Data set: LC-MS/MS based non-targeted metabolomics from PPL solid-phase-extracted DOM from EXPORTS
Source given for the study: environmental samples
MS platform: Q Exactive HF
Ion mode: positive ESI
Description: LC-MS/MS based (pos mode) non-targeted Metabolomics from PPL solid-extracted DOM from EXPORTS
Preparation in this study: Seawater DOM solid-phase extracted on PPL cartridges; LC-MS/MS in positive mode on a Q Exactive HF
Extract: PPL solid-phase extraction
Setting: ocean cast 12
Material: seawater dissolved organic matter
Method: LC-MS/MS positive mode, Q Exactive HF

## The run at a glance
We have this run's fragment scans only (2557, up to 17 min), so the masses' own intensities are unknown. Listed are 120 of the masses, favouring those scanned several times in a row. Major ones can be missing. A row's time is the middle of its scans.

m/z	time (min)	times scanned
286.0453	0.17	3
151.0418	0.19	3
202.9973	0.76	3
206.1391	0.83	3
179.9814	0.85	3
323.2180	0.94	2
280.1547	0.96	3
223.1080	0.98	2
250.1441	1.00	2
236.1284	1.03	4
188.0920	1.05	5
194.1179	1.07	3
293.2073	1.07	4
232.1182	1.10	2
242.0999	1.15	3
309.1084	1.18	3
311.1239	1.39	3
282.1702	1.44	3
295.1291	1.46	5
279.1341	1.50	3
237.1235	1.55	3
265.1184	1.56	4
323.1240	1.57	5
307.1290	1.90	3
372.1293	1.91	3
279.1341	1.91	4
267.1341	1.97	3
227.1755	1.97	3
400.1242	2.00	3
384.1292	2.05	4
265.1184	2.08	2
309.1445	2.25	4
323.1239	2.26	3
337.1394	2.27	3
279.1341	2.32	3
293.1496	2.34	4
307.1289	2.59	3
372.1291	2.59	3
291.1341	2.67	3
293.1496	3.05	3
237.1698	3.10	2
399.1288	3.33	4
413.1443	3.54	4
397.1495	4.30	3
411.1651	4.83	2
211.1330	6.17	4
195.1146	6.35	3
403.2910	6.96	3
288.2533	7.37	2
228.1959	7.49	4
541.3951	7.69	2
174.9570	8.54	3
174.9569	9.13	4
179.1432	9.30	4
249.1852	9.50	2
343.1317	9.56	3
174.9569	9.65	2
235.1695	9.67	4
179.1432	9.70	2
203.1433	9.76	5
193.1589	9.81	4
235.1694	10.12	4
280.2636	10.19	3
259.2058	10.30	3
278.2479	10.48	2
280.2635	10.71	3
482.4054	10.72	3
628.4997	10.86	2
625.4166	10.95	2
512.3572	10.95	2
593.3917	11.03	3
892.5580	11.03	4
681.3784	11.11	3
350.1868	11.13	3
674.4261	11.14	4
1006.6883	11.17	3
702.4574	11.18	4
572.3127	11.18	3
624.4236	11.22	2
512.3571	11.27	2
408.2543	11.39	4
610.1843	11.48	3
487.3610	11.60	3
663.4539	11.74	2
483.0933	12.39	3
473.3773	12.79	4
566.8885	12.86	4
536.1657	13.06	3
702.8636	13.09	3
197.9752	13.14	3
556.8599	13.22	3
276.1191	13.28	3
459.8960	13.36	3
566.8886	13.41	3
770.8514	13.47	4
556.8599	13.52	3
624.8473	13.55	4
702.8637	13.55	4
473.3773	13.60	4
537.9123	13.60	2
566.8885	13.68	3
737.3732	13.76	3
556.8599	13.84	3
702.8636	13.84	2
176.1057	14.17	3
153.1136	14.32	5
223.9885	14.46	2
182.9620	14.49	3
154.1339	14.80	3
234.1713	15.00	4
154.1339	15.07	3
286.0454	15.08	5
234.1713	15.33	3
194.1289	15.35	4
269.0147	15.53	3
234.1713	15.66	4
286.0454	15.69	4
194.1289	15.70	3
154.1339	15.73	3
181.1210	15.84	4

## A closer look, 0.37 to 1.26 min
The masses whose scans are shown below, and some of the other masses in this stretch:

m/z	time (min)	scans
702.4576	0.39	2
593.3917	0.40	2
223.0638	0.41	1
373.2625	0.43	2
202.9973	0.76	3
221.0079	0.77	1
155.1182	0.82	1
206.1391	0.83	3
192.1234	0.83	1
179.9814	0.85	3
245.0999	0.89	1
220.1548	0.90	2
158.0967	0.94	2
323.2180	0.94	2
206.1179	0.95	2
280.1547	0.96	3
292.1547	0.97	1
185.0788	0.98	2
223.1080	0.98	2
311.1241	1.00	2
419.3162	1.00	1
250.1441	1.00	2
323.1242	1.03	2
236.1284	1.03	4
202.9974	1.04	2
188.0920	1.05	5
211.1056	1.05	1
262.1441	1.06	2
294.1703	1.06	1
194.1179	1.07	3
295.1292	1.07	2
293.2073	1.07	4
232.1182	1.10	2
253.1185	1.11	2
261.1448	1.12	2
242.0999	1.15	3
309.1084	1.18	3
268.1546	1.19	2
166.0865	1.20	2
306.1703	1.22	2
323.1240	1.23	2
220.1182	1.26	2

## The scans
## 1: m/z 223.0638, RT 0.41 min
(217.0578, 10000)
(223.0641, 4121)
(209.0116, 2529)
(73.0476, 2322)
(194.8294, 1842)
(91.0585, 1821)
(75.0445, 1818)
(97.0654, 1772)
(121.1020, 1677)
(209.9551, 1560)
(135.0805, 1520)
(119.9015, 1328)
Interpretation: By mass alone: 135.0805 C9H11O+, 97.0654 C6H9O+, 75.0445 C3H7O2+.

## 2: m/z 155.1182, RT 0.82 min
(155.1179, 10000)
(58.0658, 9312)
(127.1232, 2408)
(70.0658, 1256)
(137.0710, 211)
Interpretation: C8H15N2O+; most likely C8H14N2O as [M+H]+. No structure assigned. Estimated probability 0.85.
Peak assignments: m/z 58.0658 C3H8N+ loss of C5H7NO | m/z 70.0658 C4H8N+ loss of C4H7NO | m/z 127.1232 C7H15N2+ loss of CO | m/z 155.1179 C8H15N2O+ precursor
Possible structures for C8H14N2O [M+H]+ (probability): 13% CC1(C)NC(=O)C2CCCN21 | 87% other

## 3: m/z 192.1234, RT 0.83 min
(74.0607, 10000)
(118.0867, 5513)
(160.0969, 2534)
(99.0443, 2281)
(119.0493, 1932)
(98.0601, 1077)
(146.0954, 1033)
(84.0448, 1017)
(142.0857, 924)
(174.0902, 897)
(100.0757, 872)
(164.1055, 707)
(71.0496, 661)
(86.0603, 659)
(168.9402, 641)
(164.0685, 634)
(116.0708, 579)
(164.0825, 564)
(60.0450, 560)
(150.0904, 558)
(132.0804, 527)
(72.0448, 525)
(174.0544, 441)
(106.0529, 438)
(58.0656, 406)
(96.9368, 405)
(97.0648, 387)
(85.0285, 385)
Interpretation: Composition C8H18NO4+; not identified further. Estimated probability 1.00.
Peak assignments: m/z 58.0656 C3H8N+ loss of C5H10O4 | m/z 60.0450 C2H6NO+ loss of C6H12O3 | m/z 71.0496 C4H7O+ loss of C4H11NO3 | m/z 72.0448 C3H6NO+ loss of C5H12O3 | m/z 74.0607 C3H8NO+ loss of C5H10O3 | m/z 84.0448 C4H6NO+ | m/z 86.0603 C4H8NO+ loss of C4H10O3 | m/z 98.0601 C5H8NO+ | m/z 99.0443 C5H7O2+ | m/z 100.0757 C5H10NO+ loss of C3H8O3 | m/z 116.0708 C5H10NO2+ loss of C3H8O2 | m/z 118.0867 C5H12NO2+ loss of C3H6O2 | m/z 160.0969 C7H14NO3+ loss of CH4O
Possible structures for C8H17NO4 [M+H]+ (probability): 9% 5-amino-4,6-dimethoxy-2-methyloxan-3-ol, COC1OC(C)C(O)C(OC)C1N | 7% 4-amino-2-methoxy-4,6-dimethyloxane-3,5-diol, COC1OC(C)C(O)C(C)(N)C1O (in silico) | 6% 5-amino-2,3-dimethoxy-6-methyloxan-4-ol, COC1OC(C)C(N)C(O)C1OC | 3% 2-methoxy-6-methyl-4-(methylamino)oxane-3,5-diol, CNC1C(O)C(C)OC(OC)C1O (in silico) | 75% other

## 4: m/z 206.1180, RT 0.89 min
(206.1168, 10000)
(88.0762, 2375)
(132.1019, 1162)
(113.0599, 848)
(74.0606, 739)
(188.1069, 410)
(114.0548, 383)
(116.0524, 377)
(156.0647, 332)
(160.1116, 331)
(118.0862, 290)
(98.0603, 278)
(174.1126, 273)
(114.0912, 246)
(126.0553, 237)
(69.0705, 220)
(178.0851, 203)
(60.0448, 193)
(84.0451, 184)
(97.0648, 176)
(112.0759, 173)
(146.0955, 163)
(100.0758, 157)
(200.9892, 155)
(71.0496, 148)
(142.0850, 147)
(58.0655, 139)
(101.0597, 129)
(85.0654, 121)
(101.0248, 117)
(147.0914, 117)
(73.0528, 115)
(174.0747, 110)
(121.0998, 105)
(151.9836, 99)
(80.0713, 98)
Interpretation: Composition C12H16NO2+; not identified further. Estimated probability 0.92.
Peak assignments: m/z 58.0655 C3H8N+ loss of C9H8O2 | m/z 60.0448 C2H6NO+ loss of C10H10O | m/z 69.0705 C5H9+ loss of C7H7NO2 | m/z 71.0496 C4H7O+ loss of C8H9NO | m/z 74.0606 C3H8NO+ loss of C9H8O | m/z 84.0451 C4H6NO+ loss of C8H10O | m/z 85.0654 C5H9O+ loss of C7H7NO | m/z 88.0762 C4H10NO+ loss of C8H6O | m/z 97.0648 C6H9O+ loss of C6H7NO | m/z 98.0603 C5H8NO+ loss of C7H8O | m/z 100.0758 C5H10NO+ loss of C7H6O | m/z 101.0597 C5H9O2+ loss of C7H7N | m/z 112.0759 C6H10NO+ loss of C6H6O | m/z 113.0599 C6H9O2+ loss of C6H7N | m/z 114.0548 C5H8NO2+ loss of C7H8 | m/z 114.0912 C6H12NO+ loss of C6H4O | m/z 118.0862 C5H12NO2+ loss of C7H4 | m/z 126.0553 C6H8NO2+ loss of C6H8 | m/z 160.1116 C11H14N+ loss of CH2O2 | m/z 188.1069 C12H14NO+ loss of H2O | m/z 206.1168 C12H16NO2+ precursor

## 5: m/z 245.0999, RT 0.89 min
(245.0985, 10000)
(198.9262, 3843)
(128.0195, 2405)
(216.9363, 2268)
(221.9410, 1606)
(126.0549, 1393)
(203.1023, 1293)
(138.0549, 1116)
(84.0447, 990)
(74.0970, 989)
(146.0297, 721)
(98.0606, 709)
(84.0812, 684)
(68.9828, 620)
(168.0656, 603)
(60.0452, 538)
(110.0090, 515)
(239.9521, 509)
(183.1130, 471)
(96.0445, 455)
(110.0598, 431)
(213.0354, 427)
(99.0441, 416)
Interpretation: By mass alone: 168.0656 C8H10NO3+, 98.0606 C5H8NO+, 96.0445 C5H6NO+, 84.0812 C5H10N+, 84.0447 C4H6NO+, 74.0970 C4H12N+.

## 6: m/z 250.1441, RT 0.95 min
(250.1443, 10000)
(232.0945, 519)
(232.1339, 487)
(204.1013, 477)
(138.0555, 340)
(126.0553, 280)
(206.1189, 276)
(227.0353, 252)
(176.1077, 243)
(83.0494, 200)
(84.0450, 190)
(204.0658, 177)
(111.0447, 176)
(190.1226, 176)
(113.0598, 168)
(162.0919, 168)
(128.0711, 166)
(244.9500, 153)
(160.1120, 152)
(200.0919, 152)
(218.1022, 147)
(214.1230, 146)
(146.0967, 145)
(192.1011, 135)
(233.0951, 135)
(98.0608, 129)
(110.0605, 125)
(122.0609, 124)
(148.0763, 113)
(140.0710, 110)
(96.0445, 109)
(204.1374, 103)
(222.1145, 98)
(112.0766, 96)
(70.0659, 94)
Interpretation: Composition C14H20NO3+; not identified further. Estimated probability 0.95.
Peak assignments: m/z 70.0659 C4H8N+ loss of C10H12O3 | m/z 83.0494 C5H7O+ loss of C9H13NO2 | m/z 84.0450 C4H6NO+ loss of C10H14O2 | m/z 96.0445 C5H6NO+ loss of C9H14O2 | m/z 98.0608 C5H8NO+ loss of C9H12O2 | m/z 110.0605 C6H8NO+ loss of C8H12O2 | m/z 111.0447 C6H7O2+ loss of C8H13NO | m/z 112.0766 C6H10NO+ loss of C8H10O2 | m/z 113.0598 C6H9O2+ loss of C8H11NO | m/z 122.0609 C7H8NO+ loss of C7H12O2 | m/z 126.0553 C6H8NO2+ loss of C8H12O | m/z 128.0711 C6H10NO2+ loss of C8H10O | m/z 138.0555 C7H8NO2+ loss of C7H12O | m/z 140.0710 C7H10NO2+ loss of C7H10O | m/z 146.0967 C10H12N+ loss of C4H8O3 | m/z 148.0763 C9H10NO+ loss of C5H10O2 | m/z 160.1120 C11H14N+ loss of C3H6O3 | m/z 162.0919 C10H12NO+ loss of C4H8O2 | m/z 176.1077 C11H14NO+ loss of C3H6O2 | m/z 190.1226 C12H16NO+ loss of C2H4O2 | m/z 206.1189 C12H16NO2+ loss of C2H4O | m/z 214.1230 C14H16NO+ loss of 2 H2O | m/z 232.1339 C14H18NO2+ loss of H2O | m/z 250.1443 C14H20NO3+ precursor

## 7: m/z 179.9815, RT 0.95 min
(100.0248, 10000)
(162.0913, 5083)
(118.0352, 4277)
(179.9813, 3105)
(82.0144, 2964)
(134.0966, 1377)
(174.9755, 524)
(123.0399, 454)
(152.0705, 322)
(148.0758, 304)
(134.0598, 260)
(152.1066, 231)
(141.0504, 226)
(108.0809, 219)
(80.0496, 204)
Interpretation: Precursor loses SO3 to 100.0248.

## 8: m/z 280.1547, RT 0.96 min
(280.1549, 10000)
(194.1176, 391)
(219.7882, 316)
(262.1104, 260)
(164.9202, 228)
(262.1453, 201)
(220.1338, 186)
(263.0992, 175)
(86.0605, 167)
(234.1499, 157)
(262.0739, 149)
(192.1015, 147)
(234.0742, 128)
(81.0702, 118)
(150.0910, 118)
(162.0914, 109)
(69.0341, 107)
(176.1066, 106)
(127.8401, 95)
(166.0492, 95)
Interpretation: Tentative composition C15H22NO4+. Estimated probability 0.83.
Peak assignments: m/z 69.0341 C4H5O+ | m/z 81.0702 C6H9+ loss of C9H13NO4 | m/z 86.0605 C4H8NO+ loss of C11H14O3 | m/z 150.0910 C9H12NO+ loss of C6H10O3 | m/z 162.0914 C10H12NO+ loss of C5H10O3 | m/z 176.1066 C11H14NO+ loss of C4H8O3 | m/z 194.1176 C11H16NO2+ loss of C4H6O2 | m/z 220.1338 C13H18NO2+ loss of C2H4O2 | m/z 234.1499 C14H20NO2+ loss of CH2O2 | m/z 262.1453 C15H20NO3+ loss of H2O | m/z 280.1549 C15H22NO4+ precursor

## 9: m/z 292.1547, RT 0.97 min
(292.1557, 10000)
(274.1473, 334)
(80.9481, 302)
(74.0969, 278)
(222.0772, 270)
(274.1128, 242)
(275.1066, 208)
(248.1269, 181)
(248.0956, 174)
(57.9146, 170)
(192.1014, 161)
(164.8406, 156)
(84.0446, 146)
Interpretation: Composition C16H22NO4+; not identified further. This scan alone may not settle the call.

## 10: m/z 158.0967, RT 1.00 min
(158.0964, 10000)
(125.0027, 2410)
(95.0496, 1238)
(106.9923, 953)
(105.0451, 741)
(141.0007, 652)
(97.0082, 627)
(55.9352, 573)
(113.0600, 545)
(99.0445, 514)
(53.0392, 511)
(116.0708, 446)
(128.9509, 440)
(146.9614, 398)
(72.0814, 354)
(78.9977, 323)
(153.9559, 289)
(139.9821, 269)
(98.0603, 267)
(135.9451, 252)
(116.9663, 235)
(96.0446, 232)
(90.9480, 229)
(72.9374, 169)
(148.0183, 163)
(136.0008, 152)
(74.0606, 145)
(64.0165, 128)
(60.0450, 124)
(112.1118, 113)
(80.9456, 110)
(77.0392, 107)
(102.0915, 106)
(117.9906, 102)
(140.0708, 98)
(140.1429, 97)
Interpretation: No annotation.

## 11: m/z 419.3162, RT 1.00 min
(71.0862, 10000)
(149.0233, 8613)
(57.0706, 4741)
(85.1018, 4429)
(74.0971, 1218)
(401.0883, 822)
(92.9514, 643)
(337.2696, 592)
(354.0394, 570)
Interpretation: C26H43O4+; most likely C26H42O4 as [M+H]+. No structure assigned. Estimated probability 0.97. Likely class: Benzene and substituted derivatives.
Peak assignments: m/z 57.0706 C4H9+ | m/z 71.0862 C5H11+ | m/z 85.1018 C6H13+ | m/z 149.0233 C8H5O3+

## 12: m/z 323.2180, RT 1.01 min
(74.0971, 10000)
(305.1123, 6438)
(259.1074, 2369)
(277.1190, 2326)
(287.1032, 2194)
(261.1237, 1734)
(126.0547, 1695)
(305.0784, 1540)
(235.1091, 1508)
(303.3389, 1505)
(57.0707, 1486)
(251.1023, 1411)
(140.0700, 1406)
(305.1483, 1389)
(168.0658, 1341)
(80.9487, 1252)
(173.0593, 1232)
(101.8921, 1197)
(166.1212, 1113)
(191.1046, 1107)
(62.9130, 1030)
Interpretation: By mass alone: 74.0971 C4H12N+.

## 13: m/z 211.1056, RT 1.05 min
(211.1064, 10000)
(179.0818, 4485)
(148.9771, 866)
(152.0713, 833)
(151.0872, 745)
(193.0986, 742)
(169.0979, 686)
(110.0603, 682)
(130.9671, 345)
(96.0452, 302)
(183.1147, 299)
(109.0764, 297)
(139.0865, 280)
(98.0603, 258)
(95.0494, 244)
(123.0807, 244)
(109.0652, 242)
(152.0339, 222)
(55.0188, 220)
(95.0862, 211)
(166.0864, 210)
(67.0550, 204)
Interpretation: Composition C8H16N2NaO3+; not identified further. This ion alone may not settle the call.

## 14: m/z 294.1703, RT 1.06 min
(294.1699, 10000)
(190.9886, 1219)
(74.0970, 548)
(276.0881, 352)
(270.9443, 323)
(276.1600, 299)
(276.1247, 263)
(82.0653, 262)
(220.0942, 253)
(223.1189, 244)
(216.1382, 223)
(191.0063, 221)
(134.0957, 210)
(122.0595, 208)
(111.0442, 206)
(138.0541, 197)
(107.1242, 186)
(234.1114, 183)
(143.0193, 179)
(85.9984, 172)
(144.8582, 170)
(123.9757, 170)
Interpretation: Tentative composition C16H24NO4+. This scan alone may not settle the call.

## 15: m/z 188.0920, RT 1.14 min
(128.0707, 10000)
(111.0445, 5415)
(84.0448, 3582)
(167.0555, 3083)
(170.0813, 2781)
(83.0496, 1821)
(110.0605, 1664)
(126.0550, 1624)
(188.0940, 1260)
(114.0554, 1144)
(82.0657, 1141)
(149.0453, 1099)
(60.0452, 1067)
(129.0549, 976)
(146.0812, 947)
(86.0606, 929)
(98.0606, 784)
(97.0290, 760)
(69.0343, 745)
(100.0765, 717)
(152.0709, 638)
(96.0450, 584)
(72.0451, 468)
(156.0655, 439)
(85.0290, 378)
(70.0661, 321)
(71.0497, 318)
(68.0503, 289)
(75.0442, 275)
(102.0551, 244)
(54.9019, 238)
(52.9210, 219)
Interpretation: Composition C8H14NO4+; not identified further. Estimated probability 1.00. Likely class: Organooxygen compounds. May be an in-source fragment.
Peak assignments: m/z 60.0452 C2H6NO+ loss of C6H8O3 | m/z 69.0343 C4H5O+ loss of C4H9NO3 | m/z 72.0451 C3H6NO+ loss of C5H8O3 | m/z 82.0657 C5H8N+ loss of C3H6O4 | m/z 83.0496 C5H7O+ loss of C3H7NO3 | m/z 84.0448 C4H6NO+ loss of C4H8O3 | m/z 86.0606 C4H8NO+ loss of C4H6O3 | m/z 96.0450 C5H6NO+ loss of C3H8O3 | m/z 97.0290 C5H5O2+ loss of C3H9NO2 | m/z 98.0606 C5H8NO+ loss of C3H6O3 | m/z 100.0765 C5H10NO+ loss of C3H4O3 | m/z 110.0605 C6H8NO+ loss of C2H6O3 | m/z 111.0445 C6H7O2+ loss of C2H7NO2 | m/z 114.0554 C5H8NO2+ loss of C3H6O2 | m/z 126.0550 C6H8NO2+ loss of C2H6O2 | m/z 128.0707 C6H10NO2+ loss of C2H4O2 | m/z 129.0549 C6H9O3+ loss of C2H5NO | m/z 146.0812 C6H12NO3+ loss of C2H2O | m/z 152.0709 C8H10NO2+ loss of 2 H2O | m/z 156.0655 C7H10NO3+ loss of CH4O | m/z 170.0813 C8H12NO3+ loss of H2O | m/z 188.0940 C8H14NO4+ precursor

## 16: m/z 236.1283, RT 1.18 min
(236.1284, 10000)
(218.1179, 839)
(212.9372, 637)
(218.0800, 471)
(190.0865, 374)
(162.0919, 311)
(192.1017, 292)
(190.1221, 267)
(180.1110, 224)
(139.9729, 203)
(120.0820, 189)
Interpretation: Composition C13H18NO3+; not identified further. Estimated probability 0.95.
Peak assignments: m/z 120.0820 C8H10N+ loss of C5H8O3 | m/z 162.0919 C10H12NO+ loss of C3H6O2 | m/z 190.0865 C11H12NO2+ loss of C2H6O | m/z 192.1017 C11H14NO2+ loss of C2H4O | m/z 218.1179 C13H16NO2+ loss of H2O | m/z 236.1284 C13H18NO3+ precursor
Possible structures for C13H17NO3 [M+H]+ (probability): 14% Virosine B, O=C1C=C2CC3C(O)CC2(O1)C1CCCCN31 | 4% 7-(3-hydroxypropyl)-2,4-dimethyl-1,4-benzoxazin-3-one, CC1Oc2cc(CCCO)ccc2N(C)C1=O | 82% other

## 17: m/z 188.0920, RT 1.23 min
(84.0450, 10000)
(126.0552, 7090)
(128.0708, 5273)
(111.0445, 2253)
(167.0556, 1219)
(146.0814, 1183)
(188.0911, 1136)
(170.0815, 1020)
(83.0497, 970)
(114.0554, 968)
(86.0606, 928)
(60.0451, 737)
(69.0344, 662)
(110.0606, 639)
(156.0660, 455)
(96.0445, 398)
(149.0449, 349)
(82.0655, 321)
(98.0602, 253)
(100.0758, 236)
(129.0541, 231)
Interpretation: Composition C8H14NO4+; not identified further. Estimated probability 1.00. Likely class: Organooxygen compounds.
Peak assignments: m/z 60.0451 C2H6NO+ loss of C6H8O3 | m/z 69.0344 C4H5O+ loss of C4H9NO3 | m/z 83.0497 C5H7O+ loss of C3H7NO3 | m/z 84.0450 C4H6NO+ loss of C4H8O3 | m/z 86.0606 C4H8NO+ loss of C4H6O3 | m/z 110.0606 C6H8NO+ loss of C2H6O3 | m/z 111.0445 C6H7O2+ loss of C2H7NO2 | m/z 114.0554 C5H8NO2+ loss of C3H6O2 | m/z 126.0552 C6H8NO2+ loss of C2H6O2 | m/z 128.0708 C6H10NO2+ loss of C2H4O2 | m/z 146.0814 C6H12NO3+ loss of C2H2O | m/z 156.0660 C7H10NO3+ loss of CH4O | m/z 170.0815 C8H12NO3+ loss of H2O | m/z 188.0911 C8H14NO4+ precursor

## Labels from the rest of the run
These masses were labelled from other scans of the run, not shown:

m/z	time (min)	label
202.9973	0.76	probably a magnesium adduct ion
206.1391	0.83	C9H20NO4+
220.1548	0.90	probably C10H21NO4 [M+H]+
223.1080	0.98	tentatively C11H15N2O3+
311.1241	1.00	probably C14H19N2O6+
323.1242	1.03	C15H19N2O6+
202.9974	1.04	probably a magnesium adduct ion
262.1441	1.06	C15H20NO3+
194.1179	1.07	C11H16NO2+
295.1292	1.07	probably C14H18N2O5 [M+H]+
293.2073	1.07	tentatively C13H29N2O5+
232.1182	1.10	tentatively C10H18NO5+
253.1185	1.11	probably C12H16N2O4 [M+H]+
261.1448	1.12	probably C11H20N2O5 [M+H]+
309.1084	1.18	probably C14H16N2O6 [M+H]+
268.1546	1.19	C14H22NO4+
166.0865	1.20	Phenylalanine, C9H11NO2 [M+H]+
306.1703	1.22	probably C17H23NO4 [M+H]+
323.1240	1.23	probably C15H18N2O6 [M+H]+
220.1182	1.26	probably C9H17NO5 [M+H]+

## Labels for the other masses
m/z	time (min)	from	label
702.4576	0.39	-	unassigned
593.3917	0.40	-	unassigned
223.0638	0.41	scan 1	unassigned
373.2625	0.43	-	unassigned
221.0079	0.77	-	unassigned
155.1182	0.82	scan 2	probably C8H14N2O [M+H]+
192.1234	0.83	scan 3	C8H18NO4+
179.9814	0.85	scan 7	unassigned
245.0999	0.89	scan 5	unassigned
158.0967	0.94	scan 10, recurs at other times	unassigned (perhaps background, or a peak's tail)
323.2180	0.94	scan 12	unassigned
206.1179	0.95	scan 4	C12H16NO2+
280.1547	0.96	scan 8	tentatively C15H22NO4+
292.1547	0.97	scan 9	probably C16H22NO4+
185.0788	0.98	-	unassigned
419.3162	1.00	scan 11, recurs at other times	probably C26H42O4 [M+H]+ (perhaps background, or a peak's tail)
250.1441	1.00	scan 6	C14H20NO3+
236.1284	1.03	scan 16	C13H18NO3+
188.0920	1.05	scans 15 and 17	C8H14NO4+
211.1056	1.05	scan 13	probably C8H16N2NaO3+
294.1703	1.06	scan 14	tentatively C16H24NO4+
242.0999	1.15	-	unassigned